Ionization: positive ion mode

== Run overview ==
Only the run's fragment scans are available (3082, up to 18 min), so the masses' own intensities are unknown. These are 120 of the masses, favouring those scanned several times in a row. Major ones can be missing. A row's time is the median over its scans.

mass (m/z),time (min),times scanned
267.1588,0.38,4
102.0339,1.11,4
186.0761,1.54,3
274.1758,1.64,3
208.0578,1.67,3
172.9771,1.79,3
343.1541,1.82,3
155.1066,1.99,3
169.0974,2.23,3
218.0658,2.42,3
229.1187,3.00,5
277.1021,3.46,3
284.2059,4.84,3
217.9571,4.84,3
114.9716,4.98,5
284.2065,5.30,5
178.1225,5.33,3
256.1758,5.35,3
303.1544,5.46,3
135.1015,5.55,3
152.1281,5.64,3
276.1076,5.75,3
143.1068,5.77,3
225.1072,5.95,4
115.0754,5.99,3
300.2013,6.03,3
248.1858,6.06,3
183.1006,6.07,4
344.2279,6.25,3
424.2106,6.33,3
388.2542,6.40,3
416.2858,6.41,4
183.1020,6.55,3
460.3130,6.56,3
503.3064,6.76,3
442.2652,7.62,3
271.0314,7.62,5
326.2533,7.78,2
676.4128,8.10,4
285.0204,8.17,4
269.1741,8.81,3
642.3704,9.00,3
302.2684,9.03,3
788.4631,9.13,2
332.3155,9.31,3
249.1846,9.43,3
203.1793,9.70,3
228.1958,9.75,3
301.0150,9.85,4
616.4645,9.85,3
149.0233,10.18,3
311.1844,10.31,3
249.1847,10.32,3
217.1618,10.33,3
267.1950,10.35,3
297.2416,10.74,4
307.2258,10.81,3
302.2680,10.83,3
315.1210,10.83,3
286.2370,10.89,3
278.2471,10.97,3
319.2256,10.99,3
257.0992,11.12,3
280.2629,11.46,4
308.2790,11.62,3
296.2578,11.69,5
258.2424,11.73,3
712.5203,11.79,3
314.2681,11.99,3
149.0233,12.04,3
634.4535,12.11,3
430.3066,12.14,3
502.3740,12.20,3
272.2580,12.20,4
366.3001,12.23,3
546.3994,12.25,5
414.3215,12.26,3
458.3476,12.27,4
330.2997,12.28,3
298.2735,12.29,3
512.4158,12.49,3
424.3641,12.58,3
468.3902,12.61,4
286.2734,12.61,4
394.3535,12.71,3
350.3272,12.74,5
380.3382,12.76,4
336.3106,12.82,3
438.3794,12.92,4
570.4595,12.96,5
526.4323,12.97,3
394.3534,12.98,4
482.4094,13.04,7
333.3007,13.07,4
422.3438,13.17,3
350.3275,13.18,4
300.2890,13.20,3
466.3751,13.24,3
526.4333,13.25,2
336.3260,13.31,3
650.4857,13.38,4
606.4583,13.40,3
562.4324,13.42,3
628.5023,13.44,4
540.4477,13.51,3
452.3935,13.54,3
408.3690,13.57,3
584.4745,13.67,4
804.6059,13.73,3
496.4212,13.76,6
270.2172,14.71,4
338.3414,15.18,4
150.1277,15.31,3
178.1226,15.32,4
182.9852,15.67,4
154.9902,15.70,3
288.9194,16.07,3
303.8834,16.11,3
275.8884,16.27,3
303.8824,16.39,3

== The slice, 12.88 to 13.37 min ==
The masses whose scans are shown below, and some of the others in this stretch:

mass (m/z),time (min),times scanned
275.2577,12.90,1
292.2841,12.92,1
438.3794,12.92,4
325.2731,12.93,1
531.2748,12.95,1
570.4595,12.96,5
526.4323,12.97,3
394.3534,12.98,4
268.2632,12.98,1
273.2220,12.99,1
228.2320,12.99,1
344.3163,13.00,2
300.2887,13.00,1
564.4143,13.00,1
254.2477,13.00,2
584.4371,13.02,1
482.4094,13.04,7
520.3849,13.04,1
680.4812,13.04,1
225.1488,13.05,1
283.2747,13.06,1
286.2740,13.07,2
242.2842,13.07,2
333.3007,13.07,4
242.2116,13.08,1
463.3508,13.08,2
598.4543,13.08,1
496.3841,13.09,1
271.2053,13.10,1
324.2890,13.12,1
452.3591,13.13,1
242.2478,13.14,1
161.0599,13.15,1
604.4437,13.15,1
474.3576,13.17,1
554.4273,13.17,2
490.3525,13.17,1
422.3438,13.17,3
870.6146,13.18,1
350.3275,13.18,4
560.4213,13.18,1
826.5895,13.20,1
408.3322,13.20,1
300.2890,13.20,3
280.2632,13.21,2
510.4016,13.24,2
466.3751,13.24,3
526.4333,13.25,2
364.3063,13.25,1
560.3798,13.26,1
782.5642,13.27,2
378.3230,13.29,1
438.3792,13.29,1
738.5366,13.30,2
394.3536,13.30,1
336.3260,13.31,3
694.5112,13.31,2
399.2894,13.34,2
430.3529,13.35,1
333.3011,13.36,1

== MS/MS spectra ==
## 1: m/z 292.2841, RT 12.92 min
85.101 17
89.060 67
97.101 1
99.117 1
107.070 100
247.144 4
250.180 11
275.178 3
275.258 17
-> [M+NH4]+ of C16H34O3; a weak lead is 2-(2-dodecoxyethoxy)ethanol, CCCCCCCCCCCCOCCOCCO or something close to it.
Peak formulas, by exact mass: 275.258 C16H35O3+ (NH3 lost); 107.070 C4H11O3+ (C12H27N lost); 85.101 C6H13+

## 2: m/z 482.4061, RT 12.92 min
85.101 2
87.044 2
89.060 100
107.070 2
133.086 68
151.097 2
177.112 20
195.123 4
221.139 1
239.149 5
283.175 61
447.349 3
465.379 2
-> Likely formula C25H52O7 ([M+NH4]+, ion C25H56NO7+). Class: Organooxygen compounds.
Candidates for C25H52O7 [M+NH4]+, with the chance of each: CCCCCCCCCCCCCOCCOCCOCCOCCOCCOCCO: 0.27; CCCCCCCCCCCC(C)OCCOCCOCCOCCOCCOCCO (in silico): 0.08; none of these: 0.65
Peak formulas, by exact mass: 283.175 C12H27O7+ (C13H29N lost); 239.149 C10H23O6+; 195.123 C8H19O5+

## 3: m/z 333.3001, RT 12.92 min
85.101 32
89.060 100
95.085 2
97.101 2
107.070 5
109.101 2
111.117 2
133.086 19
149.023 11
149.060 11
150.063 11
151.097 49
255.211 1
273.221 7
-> [M+H]+ of C19H40O4; a weak lead is 2-[2-(2-tridecoxyethoxy)ethoxy]ethanol, CCCCCCCCCCCCCOCCOCCOCCO or something close to it. Class: Organooxygen compounds.
Peak formulas, by exact mass: 151.097 C6H15O4+ (C13H26 lost); 107.070 C4H11O3+; 85.101 C6H13+

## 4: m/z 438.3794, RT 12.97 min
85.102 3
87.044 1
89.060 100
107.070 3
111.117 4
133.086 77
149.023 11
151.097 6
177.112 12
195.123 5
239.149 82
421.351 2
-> Likely formula C23H48O6 ([M+NH4]+, ion C23H52NO6+).
Candidates for C23H48O6 [M+NH4]+, with the chance of each: 2-[2-[2-[2-(2-tridecoxyethoxy)ethoxy]ethoxy]ethoxy]ethanol, CCCCCCCCCCCCCOCCOCCOCCOCCOCCO: 0.20; CCCCCCCCCCCC(C)OCCOCCOCCOCCOCCO (in silico): 0.11; none of these: 0.69
Peak formulas, by exact mass: 239.149 C10H23O6+ (C13H29N lost); 195.123 C8H19O5+; 151.097 C6H15O4+; 111.117 C8H15+

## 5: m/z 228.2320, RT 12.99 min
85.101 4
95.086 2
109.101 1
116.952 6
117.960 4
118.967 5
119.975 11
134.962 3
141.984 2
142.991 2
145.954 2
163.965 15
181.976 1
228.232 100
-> Likely inorganic or metal-containing ion.

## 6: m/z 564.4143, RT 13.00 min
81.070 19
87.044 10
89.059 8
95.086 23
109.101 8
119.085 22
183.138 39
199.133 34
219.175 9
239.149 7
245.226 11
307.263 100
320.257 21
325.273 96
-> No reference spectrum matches. No confident formula. Fragments with one fitting formula: 119.085 C9H11+, 109.101 C8H13+, 95.086 C7H11+, 89.059 C4H9O2+, 87.044 C4H7O2+, 81.070 C6H9+.

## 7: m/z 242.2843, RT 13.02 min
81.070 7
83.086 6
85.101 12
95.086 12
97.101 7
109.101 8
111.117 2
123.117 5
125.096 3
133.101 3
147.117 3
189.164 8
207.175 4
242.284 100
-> Composition C16H36N+; not identified further.

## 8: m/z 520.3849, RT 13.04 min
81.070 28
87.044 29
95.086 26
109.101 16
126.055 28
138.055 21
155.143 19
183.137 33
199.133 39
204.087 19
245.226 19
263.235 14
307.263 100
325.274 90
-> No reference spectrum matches. Candidate ion formulas, none certain: C27H54NO8+ 0.61. Assuming C27H54NO8+: fragments: 325.274 C20H37O3+, 263.235 C18H31O+, 245.226 C18H29+, 204.087 C8H14NO5+, 199.133 C11H19O3+, 183.137 C11H19O2+, 155.143 C10H19O+, 109.101 C8H13+, 95.086 C7H11+, 87.044 C4H7O2+, 81.070 C6H9+.

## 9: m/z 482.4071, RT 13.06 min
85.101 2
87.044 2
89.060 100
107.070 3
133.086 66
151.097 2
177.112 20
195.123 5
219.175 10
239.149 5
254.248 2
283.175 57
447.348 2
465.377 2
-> Likely formula C25H52O7 ([M+NH4]+, ion C25H56NO7+).
Candidates for C25H52O7 [M+NH4]+, with the chance of each: CCCCCCCCCCCCCOCCOCCOCCOCCOCCOCCO: 0.27; CCCCCCCCCCCC(C)OCCOCCOCCOCCOCCOCCO (in silico): 0.08; none of these: 0.65
Peak formulas, by exact mass: 283.175 C12H27O7+ (C13H29N lost); 239.149 C10H23O6+; 219.175 C15H23O+; 195.123 C8H19O5+

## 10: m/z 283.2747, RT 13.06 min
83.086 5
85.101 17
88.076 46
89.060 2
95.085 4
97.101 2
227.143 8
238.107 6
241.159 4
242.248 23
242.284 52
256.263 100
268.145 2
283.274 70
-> Best ion formula, uncertain: C17H35N2O+.
Peak formulas, by exact mass: 283.274 C17H35N2O+ precursor; 256.263 C16H34NO+ (HCN lost); 242.248 C15H32NO+ (C2H3N lost); 95.085 C7H11+ (C10H24N2O lost); 88.076 C4H10NO+ (C13H25N lost); 85.101 C6H13+ (C11H22N2O lost); 83.086 C6H11+

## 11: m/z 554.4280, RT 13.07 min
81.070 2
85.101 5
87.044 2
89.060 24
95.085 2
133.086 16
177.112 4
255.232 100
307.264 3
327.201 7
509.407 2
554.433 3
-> [M+NH4]+ of C28H56O9; a weak lead is CCCCCCCCCCCCCC(=O)OCCOCCOCCOCCOCCOCCOCCO or something close to it. Class: Fatty Acyls.
Peak formulas, by exact mass: 554.433 C28H60NO9+ precursor; 327.201 C14H31O8+; 255.232 C16H31O2+; 177.112 C8H17O4+; 133.086 C6H13O3+; 89.060 C4H9O2+; 85.101 C6H13+

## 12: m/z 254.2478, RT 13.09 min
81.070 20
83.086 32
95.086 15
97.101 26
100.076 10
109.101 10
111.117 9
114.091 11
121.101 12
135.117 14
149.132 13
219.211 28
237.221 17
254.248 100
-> Likely formula C16H31NO ([M+H]+, ion C16H32NO+).
Peak formulas, by exact mass: 254.248 C16H32NO+ precursor; 237.221 C16H29O+ (NH3 lost); 219.211 C16H27+ (H2O + NH3 lost); 135.117 C10H15+; 121.101 C9H13+; 114.091 C6H12NO+ (C10H20 lost); 111.117 C8H15+ (C8H17NO lost); 109.101 C8H13+ (C8H19NO lost); 100.076 C5H10NO+ (C11H22 lost); 97.101 C7H13+ (C9H19NO lost); 95.086 C7H11+ (C9H21NO lost); 83.086 C6H11+ (C10H21NO lost); 81.070 C6H9+ (C10H23NO lost)

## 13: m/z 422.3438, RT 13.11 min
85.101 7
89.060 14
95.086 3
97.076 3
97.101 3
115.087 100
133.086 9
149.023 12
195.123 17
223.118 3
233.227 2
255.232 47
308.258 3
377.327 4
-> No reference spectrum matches. No confident formula. Fragments with one fitting formula: 115.087 C5H11N2O+, 89.060 C4H9O2+, 85.101 C6H13+.

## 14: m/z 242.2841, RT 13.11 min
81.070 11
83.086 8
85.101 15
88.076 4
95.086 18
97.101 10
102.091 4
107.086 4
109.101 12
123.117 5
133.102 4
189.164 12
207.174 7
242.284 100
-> Composition C16H36N+; not identified further.

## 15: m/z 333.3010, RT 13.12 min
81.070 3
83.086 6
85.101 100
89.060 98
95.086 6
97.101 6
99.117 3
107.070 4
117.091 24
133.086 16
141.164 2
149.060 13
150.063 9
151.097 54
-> Likely formula C19H40O4 ([M+H]+, ion C19H41O4+).
Candidates for C19H40O4 [M+H]+, with the chance of each: 1-[1-(1-decoxypropan-2-yloxy)propan-2-yloxy]propan-2-ol, CCCCCCCCCCOCC(C)OCC(C)OCC(C)O: 0.26; 2-[2-(2-tridecoxyethoxy)ethoxy]ethanol, CCCCCCCCCCCCCOCCOCCOCCO: 0.11; CC(CO)OCC(C)OCC(C)OC(C)(C)C(C)CC(C)(C)C: 0.03; none of these: 0.60
Peak formulas, by exact mass: 151.097 C6H15O4+ (C13H26 lost); 117.091 C6H13O2+; 107.070 C4H11O3+; 97.101 C7H13+; 95.086 C7H11+; 85.101 C6H13+; 83.086 C6H11+

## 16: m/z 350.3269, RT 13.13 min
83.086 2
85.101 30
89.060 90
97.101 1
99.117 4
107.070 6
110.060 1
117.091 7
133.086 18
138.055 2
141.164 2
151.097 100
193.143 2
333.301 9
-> [M+NH4]+ of C19H40O4; a weak lead is 2-[2-(2-tridecoxyethoxy)ethoxy]ethanol, CCCCCCCCCCCCCOCCOCCOCCO or something close to it. Class: Organooxygen compounds.
Peak formulas, by exact mass: 333.301 C19H41O4+ (NH3 lost); 151.097 C6H15O4+ (C13H29N lost); 117.091 C6H13O2+; 107.070 C4H11O3+; 85.101 C6H13+

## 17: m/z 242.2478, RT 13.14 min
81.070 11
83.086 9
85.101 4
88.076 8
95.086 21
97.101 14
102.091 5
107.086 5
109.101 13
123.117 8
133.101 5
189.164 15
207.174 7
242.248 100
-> Likely formula C15H31NO ([M+H]+, ion C15H32NO+).
Peak formulas, by exact mass: 242.248 C15H32NO+ precursor; 123.117 C9H15+; 109.101 C8H13+; 107.086 C8H11+; 102.091 C5H12NO+ (C10H20 lost); 97.101 C7H13+ (C8H19NO lost); 95.086 C7H11+; 88.076 C4H10NO+ (C11H22 lost); 85.101 C6H13+ (C9H19NO lost); 83.086 C6H11+ (C9H21NO lost); 81.070 C6H9+

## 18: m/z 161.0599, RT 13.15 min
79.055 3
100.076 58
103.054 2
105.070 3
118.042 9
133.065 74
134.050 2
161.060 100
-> Likely formula C10H10O3 ([M+H-H2O]+, ion C10H9O2+).
Candidates for C10H10O3 [M+H-H2O]+, with the chance of each: 3-Methoxycinnamic acid, COc1cccc(C=CC(=O)O)c1: 0.10; none of these: 0.90
Peak formulas, by exact mass: 161.060 C10H9O2+ precursor; 133.065 C9H9O+ (CO lost); 118.042 C8H6O+•; 105.070 C8H9+ (C2O2 lost); 79.055 C6H7+ (C4H2O2 lost)

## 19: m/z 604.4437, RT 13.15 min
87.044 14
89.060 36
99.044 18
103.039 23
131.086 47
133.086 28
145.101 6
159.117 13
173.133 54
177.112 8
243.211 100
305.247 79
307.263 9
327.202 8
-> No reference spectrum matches. Candidate ion formulas, none certain: C32H62NO9+ 0.24. Fragments with one fitting formula: 173.133 C13H17+, 159.117 C12H15+, 145.101 C11H13+, 131.086 C10H11+, 103.039 C4H7O3+, 89.060 C4H9O2+, 87.044 C4H7O2+.

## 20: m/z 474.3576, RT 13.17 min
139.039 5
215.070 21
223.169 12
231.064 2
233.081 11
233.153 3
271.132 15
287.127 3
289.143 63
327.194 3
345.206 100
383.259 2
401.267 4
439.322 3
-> Best ion formula, uncertain: C29H48NO4+.
Peak formulas, by exact mass: 401.267 C25H37O4+ (C4H11N lost); 345.206 C21H29O4+ (C8H19N lost); 289.143 C17H21O4+ (C12H27N lost); 233.081 C13H13O4+; 223.169 C14H23O2+; 215.070 C13H11O3+; 139.039 C7H7O3+

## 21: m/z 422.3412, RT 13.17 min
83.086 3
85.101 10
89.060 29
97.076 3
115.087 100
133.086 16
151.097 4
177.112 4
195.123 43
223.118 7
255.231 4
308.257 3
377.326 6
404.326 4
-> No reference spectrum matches. No confident formula. Fragments with one fitting formula: 133.086 C6H13O3+, 115.087 C5H11N2O+, 89.060 C4H9O2+, 85.101 C6H13+.

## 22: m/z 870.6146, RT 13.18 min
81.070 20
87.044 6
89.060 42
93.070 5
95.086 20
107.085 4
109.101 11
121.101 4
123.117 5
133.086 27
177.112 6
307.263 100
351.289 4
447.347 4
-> Best ion formula, uncertain: C44H88NO15+.
Candidates for C44H84O15 [M+NH4]+, with the chance of each: CCCCCC=CCC=CCCCCCCCC(=O)OCCOCCOCCOCCOCCOCCOCCOCCOCCOCCOCCOCCOCCO (in silico): 0.14; none of these: 0.86
Peak formulas, by exact mass: 447.347 C28H47O4+; 351.289 C22H39O3+; 307.263 C20H35O2+; 177.112 C8H17O4+; 133.086 C6H13O3+; 123.117 C9H15+; 121.101 C9H13+; 109.101 C8H13+; 95.086 C7H11+; 93.070 C7H9+; 89.060 C4H9O2+; 87.044 C4H7O2+; 81.070 C6H9+

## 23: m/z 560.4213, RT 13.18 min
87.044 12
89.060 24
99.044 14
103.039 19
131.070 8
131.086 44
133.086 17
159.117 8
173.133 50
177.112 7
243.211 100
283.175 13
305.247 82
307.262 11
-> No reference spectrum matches. No confident formula. Fragments with one fitting formula: 173.133 C13H17+, 159.117 C12H15+, 131.086 C10H11+, 103.039 C4H7O3+, 89.060 C4H9O2+, 87.044 C4H7O2+.

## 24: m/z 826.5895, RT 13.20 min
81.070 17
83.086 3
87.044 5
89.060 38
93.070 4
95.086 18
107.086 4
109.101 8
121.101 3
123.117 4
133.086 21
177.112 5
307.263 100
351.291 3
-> Likely formula C42H80O14 ([M+NH4]+, ion C42H84NO14+).
Candidates for C42H80O14 [M+NH4]+, with the chance of each: CCCCCC=CCC=CCCCCCCCC(=O)OCCOCCOCCOCCOCCOCCOCCOCCOCCOCCOCCOCCO (in silico): 0.18; none of these: 0.82
Peak formulas, by exact mass: 307.263 C20H35O2+; 177.112 C8H17O4+; 133.086 C6H13O3+; 109.101 C8H13+; 107.086 C8H11+; 95.086 C7H11+; 89.060 C4H9O2+; 87.044 C4H7O2+; 81.070 C6H9+

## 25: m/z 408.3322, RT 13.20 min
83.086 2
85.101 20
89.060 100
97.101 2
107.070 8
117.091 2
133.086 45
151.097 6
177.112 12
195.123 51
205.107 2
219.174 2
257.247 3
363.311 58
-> [M+NH4]+ of C21H42O6; a weak lead is 2-[2-[2-(2-dodecoxyethoxy)ethoxy]ethoxy]ethyl formate, CCCCCCCCCCCCOCCOCCOCCOCCOC=O or something close to it.
Peak formulas, by exact mass: 363.311 C20H43O5+ (CH3NO lost); 195.123 C8H19O5+; 151.097 C6H15O4+; 107.070 C4H11O3+; 85.101 C6H13+

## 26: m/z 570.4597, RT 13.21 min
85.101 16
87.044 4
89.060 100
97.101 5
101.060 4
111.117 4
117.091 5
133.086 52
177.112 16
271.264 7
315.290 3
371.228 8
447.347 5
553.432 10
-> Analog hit: Polidocanol | CCCCCCCCCCCCOCCOCCOCCOCCOCCOCCOCCOCCOCCO | [M+NH4]+ | delta -30.0106 | -CH2O. So [M+NH4]+ of C29H60O9. The link is tentative.
Peak formulas, by exact mass: 553.432 C29H61O9+ (NH3 lost); 371.228 C16H35O9+ (C13H29N lost); 271.264 C17H35O2+; 177.112 C8H17O4+; 133.086 C6H13O3+; 117.091 C6H13O2+; 111.117 C8H15+; 101.060 C5H9O2+; 97.101 C7H13+; 89.060 C4H9O2+; 87.044 C4H7O2+; 85.101 C6H13+

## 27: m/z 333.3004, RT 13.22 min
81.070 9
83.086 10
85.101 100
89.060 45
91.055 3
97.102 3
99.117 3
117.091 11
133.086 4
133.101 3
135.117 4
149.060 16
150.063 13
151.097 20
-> Likely formula C19H40O4 ([M+H]+, ion C19H41O4+). Class: Organooxygen compounds.
Candidates for C19H40O4 [M+H]+, with the chance of each: 1-[1-(1-decoxypropan-2-yloxy)propan-2-yloxy]propan-2-ol, CCCCCCCCCCOCC(C)OCC(C)OCC(C)O: 0.26; 2-[2-(2-tridecoxyethoxy)ethoxy]ethanol, CCCCCCCCCCCCCOCCOCCOCCO: 0.11; CC(CO)OCC(C)OCC(C)OC(C)(C)C(C)CC(C)(C)C: 0.03; none of these: 0.60
Peak formulas, by exact mass: 151.097 C6H15O4+ (C13H26 lost); 135.117 C10H15+; 117.091 C6H13O2+; 85.101 C6H13+; 83.086 C6H11+; 81.070 C6H9+

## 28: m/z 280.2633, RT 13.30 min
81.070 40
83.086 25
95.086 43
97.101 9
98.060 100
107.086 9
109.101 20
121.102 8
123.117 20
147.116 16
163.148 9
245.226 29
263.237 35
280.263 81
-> Composition C18H34NO+; not identified further.
Peak formulas, by exact mass: 280.263 C18H34NO+ precursor; 263.237 C18H31O+ (NH3 lost); 245.226 C18H29+ (H2O + NH3 lost); 163.148 C12H19+ (C6H15NO lost); 147.116 C11H15+; 123.117 C9H15+ (C9H19NO lost); 121.102 C9H13+ (C9H21NO lost); 109.101 C8H13+ (C10H21NO lost); 107.086 C8H11+ (C10H23NO lost); 98.060 C5H8NO+ (C13H26 lost); 97.101 C7H13+ (C11H21NO lost); 95.086 C7H11+ (C11H23NO lost); 83.086 C6H11+ (C12H23NO lost); 81.070 C6H9+ (C12H25NO lost)

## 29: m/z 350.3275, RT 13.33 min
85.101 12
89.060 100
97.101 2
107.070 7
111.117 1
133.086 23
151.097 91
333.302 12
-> Likely formula C19H40O4 ([M+NH4]+, ion C19H44NO4+).
Candidates for C19H40O4 [M+NH4]+, with the chance of each: 2-[2-(2-tridecoxyethoxy)ethoxy]ethanol, CCCCCCCCCCCCCOCCOCCOCCO: 0.50; 2-[2-(2-tridecan-2-yloxyethoxy)ethoxy]ethanol, CCCCCCCCCCCC(C)OCCOCCOCCO: 0.09; none of these: 0.41
Peak formulas, by exact mass: 333.302 C19H41O4+ (NH3 lost); 151.097 C6H15O4+ (C13H29N lost); 107.070 C4H11O3+; 85.101 C6H13+

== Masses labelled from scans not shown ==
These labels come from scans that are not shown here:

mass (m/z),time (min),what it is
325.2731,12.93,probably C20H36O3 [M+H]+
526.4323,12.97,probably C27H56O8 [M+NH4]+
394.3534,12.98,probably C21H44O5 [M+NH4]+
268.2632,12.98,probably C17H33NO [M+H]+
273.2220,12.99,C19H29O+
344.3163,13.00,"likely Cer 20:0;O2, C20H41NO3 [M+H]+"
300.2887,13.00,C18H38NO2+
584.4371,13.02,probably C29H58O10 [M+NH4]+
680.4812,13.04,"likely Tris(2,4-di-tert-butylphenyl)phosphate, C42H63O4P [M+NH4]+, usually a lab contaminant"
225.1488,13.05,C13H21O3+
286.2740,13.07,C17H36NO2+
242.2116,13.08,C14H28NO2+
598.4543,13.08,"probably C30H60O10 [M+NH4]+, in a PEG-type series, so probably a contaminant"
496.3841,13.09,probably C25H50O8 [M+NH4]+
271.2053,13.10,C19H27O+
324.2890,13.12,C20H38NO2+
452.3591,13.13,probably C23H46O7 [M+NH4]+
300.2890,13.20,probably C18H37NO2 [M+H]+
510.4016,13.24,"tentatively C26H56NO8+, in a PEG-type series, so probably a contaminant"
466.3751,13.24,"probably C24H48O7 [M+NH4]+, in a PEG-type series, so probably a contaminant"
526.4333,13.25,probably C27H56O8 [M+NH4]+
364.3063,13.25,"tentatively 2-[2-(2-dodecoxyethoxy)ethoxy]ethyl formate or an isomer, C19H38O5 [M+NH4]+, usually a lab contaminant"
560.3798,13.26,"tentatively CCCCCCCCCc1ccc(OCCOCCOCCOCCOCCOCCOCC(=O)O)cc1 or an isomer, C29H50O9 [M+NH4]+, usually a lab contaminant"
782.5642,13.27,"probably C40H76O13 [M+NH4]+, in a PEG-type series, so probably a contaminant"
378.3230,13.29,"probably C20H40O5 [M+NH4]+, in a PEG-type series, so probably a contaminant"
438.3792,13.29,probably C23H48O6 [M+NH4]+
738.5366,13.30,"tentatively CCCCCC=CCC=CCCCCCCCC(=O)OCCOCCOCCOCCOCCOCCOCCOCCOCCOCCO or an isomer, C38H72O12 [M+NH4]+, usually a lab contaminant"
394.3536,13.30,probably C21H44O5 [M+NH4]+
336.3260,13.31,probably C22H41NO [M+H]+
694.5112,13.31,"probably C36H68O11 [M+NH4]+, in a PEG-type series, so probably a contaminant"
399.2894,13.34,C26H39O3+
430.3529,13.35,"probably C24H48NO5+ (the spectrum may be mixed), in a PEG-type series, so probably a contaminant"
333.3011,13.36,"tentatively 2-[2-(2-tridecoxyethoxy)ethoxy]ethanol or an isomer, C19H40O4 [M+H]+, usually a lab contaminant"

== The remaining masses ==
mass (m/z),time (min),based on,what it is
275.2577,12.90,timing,"probably [M+H]+ of the molecule that gives 292.2841 (tentatively 2-(2-dodecoxyethoxy)ethanol or an isomer), usually a lab contaminant"
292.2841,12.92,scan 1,"tentatively 2-(2-dodecoxyethoxy)ethanol or an isomer, C16H34O3 [M+NH4]+, usually a lab contaminant"
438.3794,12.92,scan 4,probably C23H48O6 [M+NH4]+
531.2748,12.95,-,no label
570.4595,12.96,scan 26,probably C29H60O9 [M+NH4]+
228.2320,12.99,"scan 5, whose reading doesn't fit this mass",no label
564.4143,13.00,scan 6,no label
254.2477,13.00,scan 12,probably C16H31NO [M+H]+
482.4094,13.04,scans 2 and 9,probably C25H52O7 [M+NH4]+
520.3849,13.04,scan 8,no label
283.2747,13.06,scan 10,tentatively C17H35N2O+
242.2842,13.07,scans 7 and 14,probably C16H36N+
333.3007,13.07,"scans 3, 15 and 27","tentatively 2-[2-(2-tridecoxyethoxy)ethoxy]ethanol or an isomer, C19H40O4 [M+H]+, usually a lab contaminant"
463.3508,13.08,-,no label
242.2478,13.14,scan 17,probably C15H31NO [M+H]+
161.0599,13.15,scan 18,probably C10H10O3 [M+H-H2O]+
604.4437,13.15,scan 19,no label
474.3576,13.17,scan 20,tentatively C29H48NO4+
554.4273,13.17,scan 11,"tentatively CCCCCCCCCCCCCC(=O)OCCOCCOCCOCCOCCOCCOCCO or an isomer, C28H56O9 [M+NH4]+, usually a lab contaminant"
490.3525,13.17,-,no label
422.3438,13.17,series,"likely an ethoxylated polymer, one of a series with steps of C2H4O"
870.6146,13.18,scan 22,"tentatively C44H88NO15+, in a PEG-type series, so probably a contaminant"
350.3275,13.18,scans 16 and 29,"tentatively 2-[2-(2-tridecoxyethoxy)ethoxy]ethanol or an isomer, C19H40O4 [M+NH4]+, usually a lab contaminant"
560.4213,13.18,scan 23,no label
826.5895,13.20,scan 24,"probably C42H80O14 [M+NH4]+, in a PEG-type series, so probably a contaminant"
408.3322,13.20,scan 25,"tentatively 2-[2-[2-(2-dodecoxyethoxy)ethoxy]ethoxy]ethyl formate or an isomer, C21H42O6 [M+NH4]+, usually a lab contaminant"
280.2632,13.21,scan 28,C18H34NO+

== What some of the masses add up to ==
- At 12.92 min, 2 masses probably come from one molecule, tentatively 2-(2-dodecoxyethoxy)ethanol or an isomer (C16H34O3), usually a lab contaminant: 292.2841 [M+NH4]+ and 275.2577 [M+H]+.